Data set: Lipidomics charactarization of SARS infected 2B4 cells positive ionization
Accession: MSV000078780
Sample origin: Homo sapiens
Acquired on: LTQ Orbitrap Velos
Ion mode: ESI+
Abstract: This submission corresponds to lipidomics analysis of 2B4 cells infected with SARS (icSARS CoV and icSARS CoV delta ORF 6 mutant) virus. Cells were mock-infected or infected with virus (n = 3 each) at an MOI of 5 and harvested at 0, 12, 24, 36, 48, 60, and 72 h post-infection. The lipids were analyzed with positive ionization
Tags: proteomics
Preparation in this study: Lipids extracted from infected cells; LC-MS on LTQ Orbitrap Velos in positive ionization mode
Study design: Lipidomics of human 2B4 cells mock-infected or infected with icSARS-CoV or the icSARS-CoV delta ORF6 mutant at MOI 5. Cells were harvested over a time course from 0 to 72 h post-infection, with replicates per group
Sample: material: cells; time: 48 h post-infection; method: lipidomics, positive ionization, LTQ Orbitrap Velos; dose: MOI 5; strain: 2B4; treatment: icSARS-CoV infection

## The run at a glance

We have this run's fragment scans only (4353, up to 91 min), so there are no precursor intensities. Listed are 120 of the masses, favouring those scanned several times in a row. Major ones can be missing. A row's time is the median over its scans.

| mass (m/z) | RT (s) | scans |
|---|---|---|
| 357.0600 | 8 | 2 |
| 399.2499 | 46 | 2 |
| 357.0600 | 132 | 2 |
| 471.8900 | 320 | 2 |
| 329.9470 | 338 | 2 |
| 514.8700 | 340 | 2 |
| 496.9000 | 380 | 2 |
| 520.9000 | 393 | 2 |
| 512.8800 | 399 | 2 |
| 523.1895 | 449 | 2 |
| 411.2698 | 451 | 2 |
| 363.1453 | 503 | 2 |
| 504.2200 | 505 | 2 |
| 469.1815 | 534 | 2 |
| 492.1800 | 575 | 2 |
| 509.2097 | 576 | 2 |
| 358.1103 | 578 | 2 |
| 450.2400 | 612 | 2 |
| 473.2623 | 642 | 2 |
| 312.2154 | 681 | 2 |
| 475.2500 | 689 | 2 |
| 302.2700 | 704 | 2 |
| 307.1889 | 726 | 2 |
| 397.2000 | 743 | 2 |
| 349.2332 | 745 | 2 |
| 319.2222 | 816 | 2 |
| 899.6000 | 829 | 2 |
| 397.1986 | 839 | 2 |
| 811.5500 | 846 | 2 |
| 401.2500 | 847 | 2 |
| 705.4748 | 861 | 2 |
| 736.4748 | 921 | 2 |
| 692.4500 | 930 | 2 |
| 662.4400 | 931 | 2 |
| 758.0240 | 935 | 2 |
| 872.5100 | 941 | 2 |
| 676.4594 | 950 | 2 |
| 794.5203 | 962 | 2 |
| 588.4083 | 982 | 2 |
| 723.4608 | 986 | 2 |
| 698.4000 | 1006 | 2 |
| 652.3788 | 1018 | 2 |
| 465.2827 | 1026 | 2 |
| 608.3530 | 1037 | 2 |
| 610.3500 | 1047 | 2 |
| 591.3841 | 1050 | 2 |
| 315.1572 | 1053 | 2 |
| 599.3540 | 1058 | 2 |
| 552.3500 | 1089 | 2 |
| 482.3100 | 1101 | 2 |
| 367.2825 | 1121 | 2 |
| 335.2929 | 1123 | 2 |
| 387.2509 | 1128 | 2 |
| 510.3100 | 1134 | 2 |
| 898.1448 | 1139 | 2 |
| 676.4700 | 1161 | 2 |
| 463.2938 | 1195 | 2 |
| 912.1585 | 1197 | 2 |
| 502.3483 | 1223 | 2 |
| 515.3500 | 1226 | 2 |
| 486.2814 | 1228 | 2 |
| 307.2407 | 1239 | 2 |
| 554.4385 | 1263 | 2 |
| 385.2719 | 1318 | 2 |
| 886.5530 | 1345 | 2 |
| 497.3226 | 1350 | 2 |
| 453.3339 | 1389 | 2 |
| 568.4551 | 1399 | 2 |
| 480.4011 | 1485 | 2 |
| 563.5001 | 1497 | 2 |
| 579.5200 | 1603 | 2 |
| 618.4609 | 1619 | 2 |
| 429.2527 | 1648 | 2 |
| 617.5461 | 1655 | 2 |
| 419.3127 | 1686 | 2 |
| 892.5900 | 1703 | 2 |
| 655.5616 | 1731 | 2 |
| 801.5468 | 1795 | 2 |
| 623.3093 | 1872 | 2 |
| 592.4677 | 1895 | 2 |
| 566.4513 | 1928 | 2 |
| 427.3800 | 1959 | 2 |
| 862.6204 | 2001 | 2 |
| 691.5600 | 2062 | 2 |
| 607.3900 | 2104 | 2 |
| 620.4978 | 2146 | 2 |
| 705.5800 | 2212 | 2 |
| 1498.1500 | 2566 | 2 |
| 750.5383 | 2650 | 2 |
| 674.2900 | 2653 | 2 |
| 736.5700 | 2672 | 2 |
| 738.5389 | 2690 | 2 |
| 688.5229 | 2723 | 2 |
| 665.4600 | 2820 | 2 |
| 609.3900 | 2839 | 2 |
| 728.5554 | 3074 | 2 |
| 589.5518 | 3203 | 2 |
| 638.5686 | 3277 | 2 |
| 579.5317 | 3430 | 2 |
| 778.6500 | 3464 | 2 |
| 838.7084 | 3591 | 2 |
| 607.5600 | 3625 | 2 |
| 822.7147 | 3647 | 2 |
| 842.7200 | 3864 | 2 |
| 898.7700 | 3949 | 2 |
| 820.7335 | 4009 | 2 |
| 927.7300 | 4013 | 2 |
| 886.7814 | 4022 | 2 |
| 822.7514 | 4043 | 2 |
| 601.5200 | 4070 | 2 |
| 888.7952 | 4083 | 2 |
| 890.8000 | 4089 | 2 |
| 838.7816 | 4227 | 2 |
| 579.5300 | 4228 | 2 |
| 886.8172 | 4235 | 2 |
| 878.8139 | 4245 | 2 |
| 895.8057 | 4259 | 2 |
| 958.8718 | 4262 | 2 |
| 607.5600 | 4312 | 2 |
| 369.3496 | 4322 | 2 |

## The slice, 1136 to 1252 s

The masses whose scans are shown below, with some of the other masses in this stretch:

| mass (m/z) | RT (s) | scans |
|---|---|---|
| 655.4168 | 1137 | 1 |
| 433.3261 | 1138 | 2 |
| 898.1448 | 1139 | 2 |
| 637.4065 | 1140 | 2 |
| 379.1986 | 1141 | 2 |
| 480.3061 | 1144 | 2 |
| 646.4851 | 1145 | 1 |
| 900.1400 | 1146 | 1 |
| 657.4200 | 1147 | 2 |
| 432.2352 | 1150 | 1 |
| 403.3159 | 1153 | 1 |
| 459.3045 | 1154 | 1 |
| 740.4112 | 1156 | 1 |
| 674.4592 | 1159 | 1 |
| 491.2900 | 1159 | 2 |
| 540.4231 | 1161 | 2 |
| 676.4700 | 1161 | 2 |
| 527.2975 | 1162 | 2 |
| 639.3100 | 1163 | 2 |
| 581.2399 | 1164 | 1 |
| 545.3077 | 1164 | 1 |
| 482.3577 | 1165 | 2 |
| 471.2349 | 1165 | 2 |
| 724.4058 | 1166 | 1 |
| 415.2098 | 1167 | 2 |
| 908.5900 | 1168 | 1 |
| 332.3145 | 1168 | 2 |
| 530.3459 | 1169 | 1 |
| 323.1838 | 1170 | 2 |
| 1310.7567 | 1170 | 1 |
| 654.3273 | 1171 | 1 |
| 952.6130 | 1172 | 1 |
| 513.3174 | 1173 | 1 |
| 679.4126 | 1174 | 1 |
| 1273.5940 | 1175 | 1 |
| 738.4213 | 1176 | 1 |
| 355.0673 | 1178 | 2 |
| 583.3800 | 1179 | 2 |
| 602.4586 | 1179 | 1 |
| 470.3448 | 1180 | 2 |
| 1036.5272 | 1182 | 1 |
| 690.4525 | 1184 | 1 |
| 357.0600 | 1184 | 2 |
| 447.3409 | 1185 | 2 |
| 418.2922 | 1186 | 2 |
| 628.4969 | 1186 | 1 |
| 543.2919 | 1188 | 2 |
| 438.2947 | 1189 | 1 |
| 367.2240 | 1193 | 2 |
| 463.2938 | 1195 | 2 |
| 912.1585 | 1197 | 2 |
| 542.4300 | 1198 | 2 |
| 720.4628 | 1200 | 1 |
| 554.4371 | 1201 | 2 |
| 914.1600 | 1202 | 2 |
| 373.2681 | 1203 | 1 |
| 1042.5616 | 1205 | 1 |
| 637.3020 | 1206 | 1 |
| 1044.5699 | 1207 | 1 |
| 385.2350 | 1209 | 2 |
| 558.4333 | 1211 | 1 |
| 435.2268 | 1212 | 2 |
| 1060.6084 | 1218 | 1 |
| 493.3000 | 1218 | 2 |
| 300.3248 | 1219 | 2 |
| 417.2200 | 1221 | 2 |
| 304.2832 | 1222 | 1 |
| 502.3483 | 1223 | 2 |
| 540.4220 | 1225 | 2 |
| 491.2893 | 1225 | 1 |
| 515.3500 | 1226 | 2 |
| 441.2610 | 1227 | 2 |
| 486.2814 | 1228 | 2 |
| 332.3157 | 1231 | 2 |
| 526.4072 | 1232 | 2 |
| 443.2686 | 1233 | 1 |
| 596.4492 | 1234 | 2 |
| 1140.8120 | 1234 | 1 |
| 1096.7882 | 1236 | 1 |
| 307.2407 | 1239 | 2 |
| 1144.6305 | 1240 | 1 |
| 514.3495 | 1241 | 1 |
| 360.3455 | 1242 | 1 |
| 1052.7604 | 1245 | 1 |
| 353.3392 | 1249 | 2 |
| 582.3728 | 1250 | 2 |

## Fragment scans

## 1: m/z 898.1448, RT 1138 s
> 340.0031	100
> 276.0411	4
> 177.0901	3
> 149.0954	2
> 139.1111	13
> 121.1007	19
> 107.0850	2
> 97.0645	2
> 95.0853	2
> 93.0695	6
Low-mass fragments fit 139.1111 C9H15O+, 121.1007 C9H13+, 93.0695 C7H9+.

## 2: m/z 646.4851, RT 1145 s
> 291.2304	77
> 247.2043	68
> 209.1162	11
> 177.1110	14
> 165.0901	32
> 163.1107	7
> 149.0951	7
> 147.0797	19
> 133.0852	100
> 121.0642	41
Likely formula C35H64O9 ([M+NH4]+, ion C35H68NO9+). Estimated probability 0.92.
Peak assignments: 121.0642 C8H9O+ | 147.0797 C10H11O+ | 149.0951 C10H13O+ | 163.1107 C11H15O+ | 165.0901 C10H13O2+ | 209.1162 C12H17O3+ | 247.2043 C17H27O+ | 291.2304 C19H31O2+
Candidates for C35H64O9 [M+NH4]+, with the chance of each: CCCCCCCCCc1ccc(OCCOCCOCCOCCOCCOCCOCCOCCOCCCC)cc1 (8%) | CCCCCCCCCc1ccc(OCCOCCOCCOCCOCCOCCOCCOCCOC(C)(C)C)cc1 (in silico) (6%) | none of these (86%)

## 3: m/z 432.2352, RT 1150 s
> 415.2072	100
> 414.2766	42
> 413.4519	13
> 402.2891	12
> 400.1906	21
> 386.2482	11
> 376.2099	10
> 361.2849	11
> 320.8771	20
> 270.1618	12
Tentative composition C24H34NO6+. This scan alone may not settle the call.

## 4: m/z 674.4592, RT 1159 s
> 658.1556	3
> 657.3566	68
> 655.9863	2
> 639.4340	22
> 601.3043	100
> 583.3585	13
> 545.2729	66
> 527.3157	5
Tentative composition C39H64NO8+. This scan alone may not settle the call. Much of the strong signal is not assigned to this ion.

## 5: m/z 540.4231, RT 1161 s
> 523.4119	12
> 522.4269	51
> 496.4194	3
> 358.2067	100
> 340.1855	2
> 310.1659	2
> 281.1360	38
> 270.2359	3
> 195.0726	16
Tentative composition C31H58NO6+. This scan alone may not settle the call. Much of the strong signal is not assigned to this ion.

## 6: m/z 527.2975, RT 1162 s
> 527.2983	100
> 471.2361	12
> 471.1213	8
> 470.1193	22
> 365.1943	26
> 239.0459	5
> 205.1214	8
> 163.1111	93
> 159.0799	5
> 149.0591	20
Likely formula C31H42O7 ([M+H]+, ion C31H43O7+). Estimated probability 0.84.
Peak assignments: 149.0591 C9H9O2+ | 159.0799 C11H11O+ | 163.1111 C11H15O+ | 205.1214 C13H17O2+ | 365.1943 C20H29O6+ | 471.2361 C27H35O7+ | 527.2983 precursor
Candidates, with the chance of each: CC(C)(C)c1cc(CCC(=O)OCC2(COC(=O)CCc3ccc(O)c(C(C)(C)C)c3)COC2)ccc1O as [M+H]+ (in silico) (17%) | CC(C)(C)c1cc(CCC(=O)OCC(CO)(CO)COC(=O)CCc2ccc(O)c(C(C)(C)C)c2)ccc1O as [M+H-H2O]+ (10%) | none of these (73%)

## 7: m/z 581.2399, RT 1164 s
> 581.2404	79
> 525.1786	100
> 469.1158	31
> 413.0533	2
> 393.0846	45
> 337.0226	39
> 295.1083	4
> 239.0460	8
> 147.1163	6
Mass differences fit C4H8 to 525.1786. Low-mass fragments fit 147.1163 C11H15+.

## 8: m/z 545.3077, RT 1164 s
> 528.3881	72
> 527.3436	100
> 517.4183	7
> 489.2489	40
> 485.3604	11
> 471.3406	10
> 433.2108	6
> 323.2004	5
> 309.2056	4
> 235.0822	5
Tentative composition C31H45O8+. Another ion of the same compound would help confirm this. Much of the strong signal is not assigned to this ion.

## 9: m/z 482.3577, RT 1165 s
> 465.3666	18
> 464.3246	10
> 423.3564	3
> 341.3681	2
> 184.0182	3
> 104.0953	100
Ion formula C24H53NO6P+; adduct and structure open. This scan alone may not settle the call. Much of the strong signal is not assigned to this ion.

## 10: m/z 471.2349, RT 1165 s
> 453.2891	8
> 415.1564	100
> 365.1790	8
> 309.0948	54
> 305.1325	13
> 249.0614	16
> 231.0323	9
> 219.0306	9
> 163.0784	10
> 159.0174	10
Ion formula C27H35O7+; adduct and structure open. This scan alone may not settle the call. Much of the strong signal is not assigned to this ion.

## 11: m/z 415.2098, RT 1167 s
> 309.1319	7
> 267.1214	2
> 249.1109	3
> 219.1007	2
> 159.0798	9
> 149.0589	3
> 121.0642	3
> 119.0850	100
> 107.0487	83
Likely formula C24H30O6 ([M+H]+, ion C24H31O6+). Estimated probability 0.96.
Peak assignments: 107.0487 C7H7O+ | 119.0850 C9H11+ | 159.0798 C11H11O+ | 309.1319 C16H21O6+
Candidates for C24H30O6 [M+H]+, with the chance of each: Dimethyldibenzylidene sorbitol, Cc1ccc(C2OC3COC(c4ccc(C)c(C)c4)OC3C(C(O)CO)O2)cc1C (8%) | Cc1ccc(C2OC3COC(c4ccc(C)cc4C)OC3C(C(O)CO)O2)c(C)c1 (4%) | none of these (88%)

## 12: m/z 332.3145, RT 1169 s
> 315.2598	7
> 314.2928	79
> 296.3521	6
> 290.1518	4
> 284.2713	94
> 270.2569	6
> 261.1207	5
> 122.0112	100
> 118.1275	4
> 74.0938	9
Tentative composition C19H42NO3+. This scan alone may not settle the call.

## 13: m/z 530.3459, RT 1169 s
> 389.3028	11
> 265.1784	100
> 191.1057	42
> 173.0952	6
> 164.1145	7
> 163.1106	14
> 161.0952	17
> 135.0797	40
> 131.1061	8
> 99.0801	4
Low-mass fragments fit 135.0797 C9H11O+, 131.1061 C7H15O2+. Candidate ion formulas, none certain: C31H48NO6+ 0.34.

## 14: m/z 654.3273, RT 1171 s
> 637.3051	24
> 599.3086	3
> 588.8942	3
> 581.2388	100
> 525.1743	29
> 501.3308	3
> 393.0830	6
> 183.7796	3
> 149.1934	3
Tentative composition C33H54NO8P2+. Estimated probability 0.58.
Peak assignments: 393.0830 C15H23O8P2+ | 581.2388 C29H43O8P2+ | 637.3051 C33H51O8P2+
Candidates for C33H50O8P2 [M+NH4]+, with the chance of each: CC(C)(C)c1ccc(OP2(=O)OCC3(CO2)COP(=O)(Oc2ccc(C(C)(C)C)cc2C(C)(C)C)OC3)c(C(C)(C)C)c1 (33%) | none of these (67%)

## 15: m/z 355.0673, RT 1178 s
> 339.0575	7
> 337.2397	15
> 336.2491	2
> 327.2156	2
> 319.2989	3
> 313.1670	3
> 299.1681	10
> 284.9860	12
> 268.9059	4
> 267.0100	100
Likely siloxane background ion. This scan alone may not settle the call. Estimated probability 0.93.

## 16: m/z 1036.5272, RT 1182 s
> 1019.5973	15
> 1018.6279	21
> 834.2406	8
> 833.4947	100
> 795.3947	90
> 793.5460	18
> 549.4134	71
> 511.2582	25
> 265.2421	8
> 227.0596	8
Tentative composition C49H82NO22+. Estimated probability 0.54.
Peak assignments: 795.3947 C37H63O18+

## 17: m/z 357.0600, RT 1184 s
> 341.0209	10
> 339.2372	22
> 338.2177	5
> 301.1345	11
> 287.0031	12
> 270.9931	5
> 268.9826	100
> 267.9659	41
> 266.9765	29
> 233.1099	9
Likely inorganic or metal-containing ion. This scan alone may not settle the call. Estimated probability 0.78.

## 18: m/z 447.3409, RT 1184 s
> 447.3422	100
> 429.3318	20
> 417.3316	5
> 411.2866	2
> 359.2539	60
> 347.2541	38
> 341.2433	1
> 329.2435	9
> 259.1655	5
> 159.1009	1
Tentative composition C26H48NaO4+. This scan alone may not settle the call. Estimated probability 0.70.
Peak assignments: 259.1655 C15H24NaO2+ | 329.2435 C20H34NaO2+ | 347.2541 C20H36NaO3+ | 359.2539 C21H36NaO3+ | 417.3316 C25H46NaO3+ | 429.3318 C26H46NaO3+ | 447.3422 precursor

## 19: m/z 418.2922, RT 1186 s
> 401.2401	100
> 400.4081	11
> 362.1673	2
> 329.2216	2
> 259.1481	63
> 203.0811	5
Tentative composition C25H40NO4+. This scan alone may not settle the call. Much of the strong signal is not assigned to this ion.

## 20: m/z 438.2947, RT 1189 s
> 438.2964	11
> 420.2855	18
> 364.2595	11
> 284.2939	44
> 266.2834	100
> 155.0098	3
Lipid LPE O-16:1 (C21H44NO6P, [M+H]+), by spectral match.
Peak assignments: 155.0098 C3H8O5P+ | 266.2834 C18H36N+ | 284.2939 C18H38NO+ | 364.2595 C18H39NO4P+ | 420.2855 C21H43NO5P+ | 438.2964 precursor

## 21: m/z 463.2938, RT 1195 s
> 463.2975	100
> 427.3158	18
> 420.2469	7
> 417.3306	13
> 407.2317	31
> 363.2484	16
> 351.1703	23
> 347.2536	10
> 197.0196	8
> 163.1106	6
Mass differences fit C4H8 to 407.2317.

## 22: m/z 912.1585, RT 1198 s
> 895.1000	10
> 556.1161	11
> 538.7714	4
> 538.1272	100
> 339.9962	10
Likely 3-Hydroxy-3-methylglutaryl-CoA, CC(O)(CC(=O)O)CC(=O)SCCNC(=O)CCNC(=O)C(O)C(C)(C)COP(=O)(O)OP(=O)(O)OCC1OC(n2cnc3c(N)ncnc32)C(O)C1OP(=O)(O)O or a close isomer (C27H44N7O20P3S, [M+H]+). Estimated probability 0.81.
Candidates for C27H44N7O20P3S [M+H]+, with the chance of each: 3-Hydroxy-3-methylglutaryl-CoA, CC(O)(CC(=O)O)CC(=O)SCCNC(=O)CCNC(=O)C(O)C(C)(C)COP(=O)(O)OP(=O)(O)OCC1OC(n2cnc3c(N)ncnc32)C(O)C1OP(=O)(O)O (21%) | 3-Hydroxyadipyl-CoA, CC(C)(COP(=O)(O)OP(=O)(O)OCC1OC(n2cnc3c(N)ncnc32)C(O)C1OP(=O)(O)O)C(O)C(=O)NCCC(=O)NCCSC(=O)CC(O)CCC(=O)O (4%) | none of these (75%)

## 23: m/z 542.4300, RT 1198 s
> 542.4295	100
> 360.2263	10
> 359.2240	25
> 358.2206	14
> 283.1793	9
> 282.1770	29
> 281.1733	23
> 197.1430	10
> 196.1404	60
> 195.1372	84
Not annotated.

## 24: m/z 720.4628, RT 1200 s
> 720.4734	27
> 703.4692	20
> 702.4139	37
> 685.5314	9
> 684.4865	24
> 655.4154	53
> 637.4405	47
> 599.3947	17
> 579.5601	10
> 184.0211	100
Mass differences fit HCl to 684.4865. Candidate ion formulas, none certain: C40H66NO10+ 0.31.

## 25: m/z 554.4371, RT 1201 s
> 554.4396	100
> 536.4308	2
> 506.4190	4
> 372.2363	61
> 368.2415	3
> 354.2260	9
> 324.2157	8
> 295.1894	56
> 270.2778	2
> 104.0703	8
Tentative composition C32H60NO6+. This scan alone may not settle the call. Estimated probability 0.79.
Peak assignments: 104.0703 C4H10NO2+ | 295.1894 C17H27O4+ | 324.2157 C18H30NO4+ | 354.2260 C19H32NO5+ | 368.2415 C20H34NO5+ | 372.2363 C19H34NO6+ | 506.4190 C31H56NO4+ | 536.4308 C32H58NO5+ | 554.4396 precursor

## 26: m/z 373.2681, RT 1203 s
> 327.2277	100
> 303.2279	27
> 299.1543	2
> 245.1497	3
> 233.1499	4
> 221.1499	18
Mass differences fit C2H6O to 327.2277. Candidate ion formulas, none certain: C19H37N2O5+ 0.46.

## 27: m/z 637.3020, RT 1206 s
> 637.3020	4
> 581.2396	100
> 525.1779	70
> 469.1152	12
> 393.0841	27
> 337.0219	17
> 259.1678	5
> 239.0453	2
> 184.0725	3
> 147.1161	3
Tentatively CC(C)(C)c1ccc(OP2(=O)OCC3(CO2)COP(=O)(Oc2ccc(C(C)(C)C)cc2C(C)(C)C)OC3)c(C(C)(C)C)c1 (C33H50O8P2, [M+H]+). This scan alone may not settle the call. Estimated probability 0.60.
Peak assignments: 259.1678 C17H23O2+ | 337.0219 C11H15O8P2+ | 393.0841 C15H23O8P2+ | 469.1152 C21H27O8P2+ | 525.1779 C25H35O8P2+ | 581.2396 C29H43O8P2+ | 637.3020 precursor
Candidates for C33H50O8P2 [M+H]+, with the chance of each: CC(C)(C)c1ccc(OP2(=O)OCC3(CO2)COP(=O)(Oc2ccc(C(C)(C)C)cc2C(C)(C)C)OC3)c(C(C)(C)C)c1 (60%) | none of these (40%)

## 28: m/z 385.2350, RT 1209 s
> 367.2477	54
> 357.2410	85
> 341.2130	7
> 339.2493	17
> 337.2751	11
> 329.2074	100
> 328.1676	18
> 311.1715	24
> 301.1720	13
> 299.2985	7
Tentative composition C24H33O4+. This scan alone may not settle the call. Much of the strong signal is not assigned to this ion.

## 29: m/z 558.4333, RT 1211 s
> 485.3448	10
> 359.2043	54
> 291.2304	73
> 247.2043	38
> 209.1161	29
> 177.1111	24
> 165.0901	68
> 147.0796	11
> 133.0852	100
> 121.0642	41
Likely formula C31H56O7 ([M+NH4]+, ion C31H60NO7+). Estimated probability 0.94.
Peak assignments: 121.0642 C8H9O+ | 147.0796 C10H11O+ | 165.0901 C10H13O2+ | 209.1161 C12H17O3+ | 247.2043 C17H27O+ | 291.2304 C19H31O2+ | 359.2043 C18H31O7+ | 485.3448 C27H49O7+

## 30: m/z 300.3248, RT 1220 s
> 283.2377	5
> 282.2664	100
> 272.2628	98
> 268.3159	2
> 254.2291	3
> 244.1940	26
Ion formula C19H42NO+; adduct and structure open. This scan alone may not settle the call. Much of the strong signal is not assigned to this ion.

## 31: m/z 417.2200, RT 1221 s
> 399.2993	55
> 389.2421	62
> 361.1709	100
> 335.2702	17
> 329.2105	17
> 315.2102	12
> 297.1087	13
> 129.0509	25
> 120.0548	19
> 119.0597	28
Low-mass fragments fit 120.0548 C6H6N3+, 119.0597 C7H7N2+.

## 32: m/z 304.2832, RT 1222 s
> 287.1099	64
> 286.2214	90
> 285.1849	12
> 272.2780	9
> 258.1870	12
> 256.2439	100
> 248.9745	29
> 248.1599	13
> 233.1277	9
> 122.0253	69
Tentative composition C17H38NO3+. This scan alone may not settle the call. Much of the strong signal is not assigned to this ion.

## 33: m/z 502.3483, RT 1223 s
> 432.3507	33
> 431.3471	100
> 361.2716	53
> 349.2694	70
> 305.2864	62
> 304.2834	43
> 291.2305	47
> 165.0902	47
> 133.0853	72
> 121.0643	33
Low-mass fragments fit 133.0853 C6H13O3+, 121.0643 C8H9O+. Possible markers: 133.0853 (polyethylene glycol unit).

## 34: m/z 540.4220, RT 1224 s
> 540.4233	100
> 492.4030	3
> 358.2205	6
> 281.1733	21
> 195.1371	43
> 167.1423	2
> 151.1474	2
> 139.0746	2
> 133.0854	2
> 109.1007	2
Tentative composition C31H58NO6+. Estimated probability 0.67.
Peak assignments: 109.1007 C8H13+ | 139.0746 C8H11O2+ | 151.1474 C11H19+ | 195.1371 C12H19O2+ | 281.1733 C16H25O4+ | 358.2205 C18H32NO6+ | 492.4030 C30H54NO4+ | 540.4233 precursor

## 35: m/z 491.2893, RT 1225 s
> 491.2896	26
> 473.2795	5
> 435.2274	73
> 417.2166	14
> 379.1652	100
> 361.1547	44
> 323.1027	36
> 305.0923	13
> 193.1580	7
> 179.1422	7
Likely formula C28H43O5P ([M+H]+, ion C28H44O5P+). Estimated probability 0.85.
Peak assignments: 179.1422 C12H19O+ | 193.1580 C13H21O+ | 305.0923 C16H18O4P+ | 323.1027 C16H20O5P+ | 361.1547 C20H26O4P+ | 379.1652 C20H28O5P+ | 417.2166 C24H34O4P+ | 435.2274 C24H36O5P+ | 473.2795 C28H42O4P+ | 491.2896 precursor

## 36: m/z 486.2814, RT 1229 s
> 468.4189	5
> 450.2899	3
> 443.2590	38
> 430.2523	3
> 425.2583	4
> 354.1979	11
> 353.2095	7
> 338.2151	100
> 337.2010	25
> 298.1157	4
Tentative composition C28H40NO6+. This scan alone may not settle the call. Much of the strong signal is not assigned to this ion.

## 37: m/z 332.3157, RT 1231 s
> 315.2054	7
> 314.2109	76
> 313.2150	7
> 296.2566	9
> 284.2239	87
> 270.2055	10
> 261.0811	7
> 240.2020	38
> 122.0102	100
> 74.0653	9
Tentative composition C19H42NO3+. This scan alone may not settle the call.

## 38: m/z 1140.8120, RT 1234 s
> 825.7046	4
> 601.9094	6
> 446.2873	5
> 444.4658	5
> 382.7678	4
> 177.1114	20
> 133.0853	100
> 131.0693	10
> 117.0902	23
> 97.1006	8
[M+NH4]+ of C56H114O21; a weak lead is Polyethylene glycol cetyl ether, CCCCCCCCCCCCCCCCOCCOCCOCCOCCOCCOCCOCCOCCOCCOCCOCCOCCOCCOCCOCCOCCOCCOCCOCCOCCO or something close to it. Estimated probability 0.51.
Peak assignments: 97.1006 C7H13+ | 117.0902 C6H13O2+ | 131.0693 C6H11O3+ | 133.0853 C6H13O3+ | 177.1114 C8H17O4+ | 446.2873 C26H40NO5+

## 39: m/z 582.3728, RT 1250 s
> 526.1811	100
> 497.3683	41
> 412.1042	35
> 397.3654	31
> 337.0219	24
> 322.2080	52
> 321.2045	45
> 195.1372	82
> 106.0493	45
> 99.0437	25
Ion formula C28H57NO9P+; adduct and structure open.

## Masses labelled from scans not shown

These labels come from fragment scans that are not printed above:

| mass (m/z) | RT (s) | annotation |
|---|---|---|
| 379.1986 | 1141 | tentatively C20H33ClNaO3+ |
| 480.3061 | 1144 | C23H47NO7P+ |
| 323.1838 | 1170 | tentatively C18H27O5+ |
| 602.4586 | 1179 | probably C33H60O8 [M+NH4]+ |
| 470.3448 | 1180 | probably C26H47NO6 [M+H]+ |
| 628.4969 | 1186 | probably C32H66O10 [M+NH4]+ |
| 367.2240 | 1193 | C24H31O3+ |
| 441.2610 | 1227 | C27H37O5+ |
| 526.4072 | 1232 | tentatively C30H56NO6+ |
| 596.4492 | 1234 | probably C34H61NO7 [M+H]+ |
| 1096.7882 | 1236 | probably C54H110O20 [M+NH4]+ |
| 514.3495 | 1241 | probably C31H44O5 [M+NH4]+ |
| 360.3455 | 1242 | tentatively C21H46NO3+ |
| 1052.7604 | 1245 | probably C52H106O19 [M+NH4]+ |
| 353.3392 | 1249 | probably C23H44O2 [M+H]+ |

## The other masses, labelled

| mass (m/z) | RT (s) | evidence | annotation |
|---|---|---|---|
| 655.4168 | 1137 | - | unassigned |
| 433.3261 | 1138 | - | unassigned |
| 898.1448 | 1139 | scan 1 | unassigned |
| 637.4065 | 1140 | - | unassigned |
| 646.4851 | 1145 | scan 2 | probably C35H64O9 [M+NH4]+ |
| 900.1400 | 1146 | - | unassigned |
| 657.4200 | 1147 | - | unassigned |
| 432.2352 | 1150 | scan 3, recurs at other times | tentatively C24H34NO6+ (perhaps background, or a peak's tail) |
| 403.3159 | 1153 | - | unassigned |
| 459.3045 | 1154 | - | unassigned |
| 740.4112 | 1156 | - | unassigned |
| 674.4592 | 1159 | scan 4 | tentatively C39H64NO8+ (the spectrum may be mixed) |
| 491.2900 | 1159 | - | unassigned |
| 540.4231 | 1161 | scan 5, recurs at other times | tentatively C31H58NO6+ (the spectrum may be mixed) (perhaps background, or a peak's tail) |
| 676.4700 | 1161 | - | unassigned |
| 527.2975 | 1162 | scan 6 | probably C31H42O7 [M+H]+ |
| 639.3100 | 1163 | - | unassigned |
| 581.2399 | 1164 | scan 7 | unassigned |
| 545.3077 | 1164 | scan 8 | tentatively C31H45O8+ (the spectrum may be mixed) |
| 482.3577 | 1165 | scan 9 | probably C24H53NO6P+ (the spectrum may be mixed) |
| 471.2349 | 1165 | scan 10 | probably C27H35O7+ (the spectrum may be mixed) |
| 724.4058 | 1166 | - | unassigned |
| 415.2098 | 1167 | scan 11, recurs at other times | probably C24H30O6 [M+H]+ (perhaps background, or a peak's tail) |
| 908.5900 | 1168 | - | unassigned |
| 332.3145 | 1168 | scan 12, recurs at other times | tentatively C19H42NO3+ (perhaps background, or a peak's tail) |
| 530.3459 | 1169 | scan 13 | unassigned |
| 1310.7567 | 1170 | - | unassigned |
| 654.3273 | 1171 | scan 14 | tentatively C33H54NO8P2+ |
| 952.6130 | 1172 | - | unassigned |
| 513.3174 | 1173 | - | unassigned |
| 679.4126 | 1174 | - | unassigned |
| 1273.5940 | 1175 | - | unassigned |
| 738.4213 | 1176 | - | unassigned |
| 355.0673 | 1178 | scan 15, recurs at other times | probably a siloxane background ion (perhaps background, or a peak's tail) |
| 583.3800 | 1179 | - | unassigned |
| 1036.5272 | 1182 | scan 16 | tentatively C49H82NO22+ |
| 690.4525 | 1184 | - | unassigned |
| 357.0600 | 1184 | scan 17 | probably an inorganic or metal-containing ion |
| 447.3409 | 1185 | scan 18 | tentatively C26H48NaO4+ |
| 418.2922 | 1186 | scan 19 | tentatively C25H40NO4+ (the spectrum may be mixed) |
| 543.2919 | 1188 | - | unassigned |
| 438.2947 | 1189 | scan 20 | putatively LPE O-16:1, C21H44NO6P [M+H]+ |
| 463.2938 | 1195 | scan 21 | unassigned |
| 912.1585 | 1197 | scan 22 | likely 3-Hydroxy-3-methylglutaryl-CoA or an isomer, C27H44N7O20P3S [M+H]+ |
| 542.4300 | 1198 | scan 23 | unassigned |
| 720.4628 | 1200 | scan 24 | unassigned |
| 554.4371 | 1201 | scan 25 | tentatively C32H60NO6+ |
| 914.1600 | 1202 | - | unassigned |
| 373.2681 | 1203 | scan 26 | unassigned |
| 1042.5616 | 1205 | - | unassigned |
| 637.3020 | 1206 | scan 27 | tentatively CC(C)(C)c1ccc(OP2(=O)OCC3(CO2)COP(=O)(Oc2ccc(C(C)(C)C)cc2C(C)(C)C)OC3)c(C(C)(C)C)c1, C33H50O8P2 [M+H]+, usually a lab contaminant |
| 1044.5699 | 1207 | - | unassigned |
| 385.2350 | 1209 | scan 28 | tentatively C24H33O4+ (the spectrum may be mixed) |
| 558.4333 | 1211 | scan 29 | probably C31H56O7 [M+NH4]+ |
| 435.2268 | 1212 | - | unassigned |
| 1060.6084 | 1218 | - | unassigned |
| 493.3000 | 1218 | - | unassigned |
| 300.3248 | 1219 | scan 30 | probably C19H42NO+ (the spectrum may be mixed) |
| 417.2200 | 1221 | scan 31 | unassigned |
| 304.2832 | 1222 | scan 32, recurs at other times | tentatively C17H38NO3+ (the spectrum may be mixed) (perhaps background, or a peak's tail) |
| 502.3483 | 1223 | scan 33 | unassigned |
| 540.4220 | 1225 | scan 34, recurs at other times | tentatively C31H58NO6+ (perhaps background, or a peak's tail) |
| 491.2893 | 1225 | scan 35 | probably C28H43O5P [M+H]+ |
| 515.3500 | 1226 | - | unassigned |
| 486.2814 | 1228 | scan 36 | tentatively C28H40NO6+ (the spectrum may be mixed) |
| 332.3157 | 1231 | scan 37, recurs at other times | tentatively C19H42NO3+ (perhaps background, or a peak's tail) |
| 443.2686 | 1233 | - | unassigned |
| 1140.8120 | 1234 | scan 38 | tentatively Polyethylene glycol cetyl ether or an isomer, C56H114O21 [M+NH4]+, usually a lab contaminant |
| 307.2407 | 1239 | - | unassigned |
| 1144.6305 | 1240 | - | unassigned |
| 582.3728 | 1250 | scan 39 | probably C28H57NO9P+ |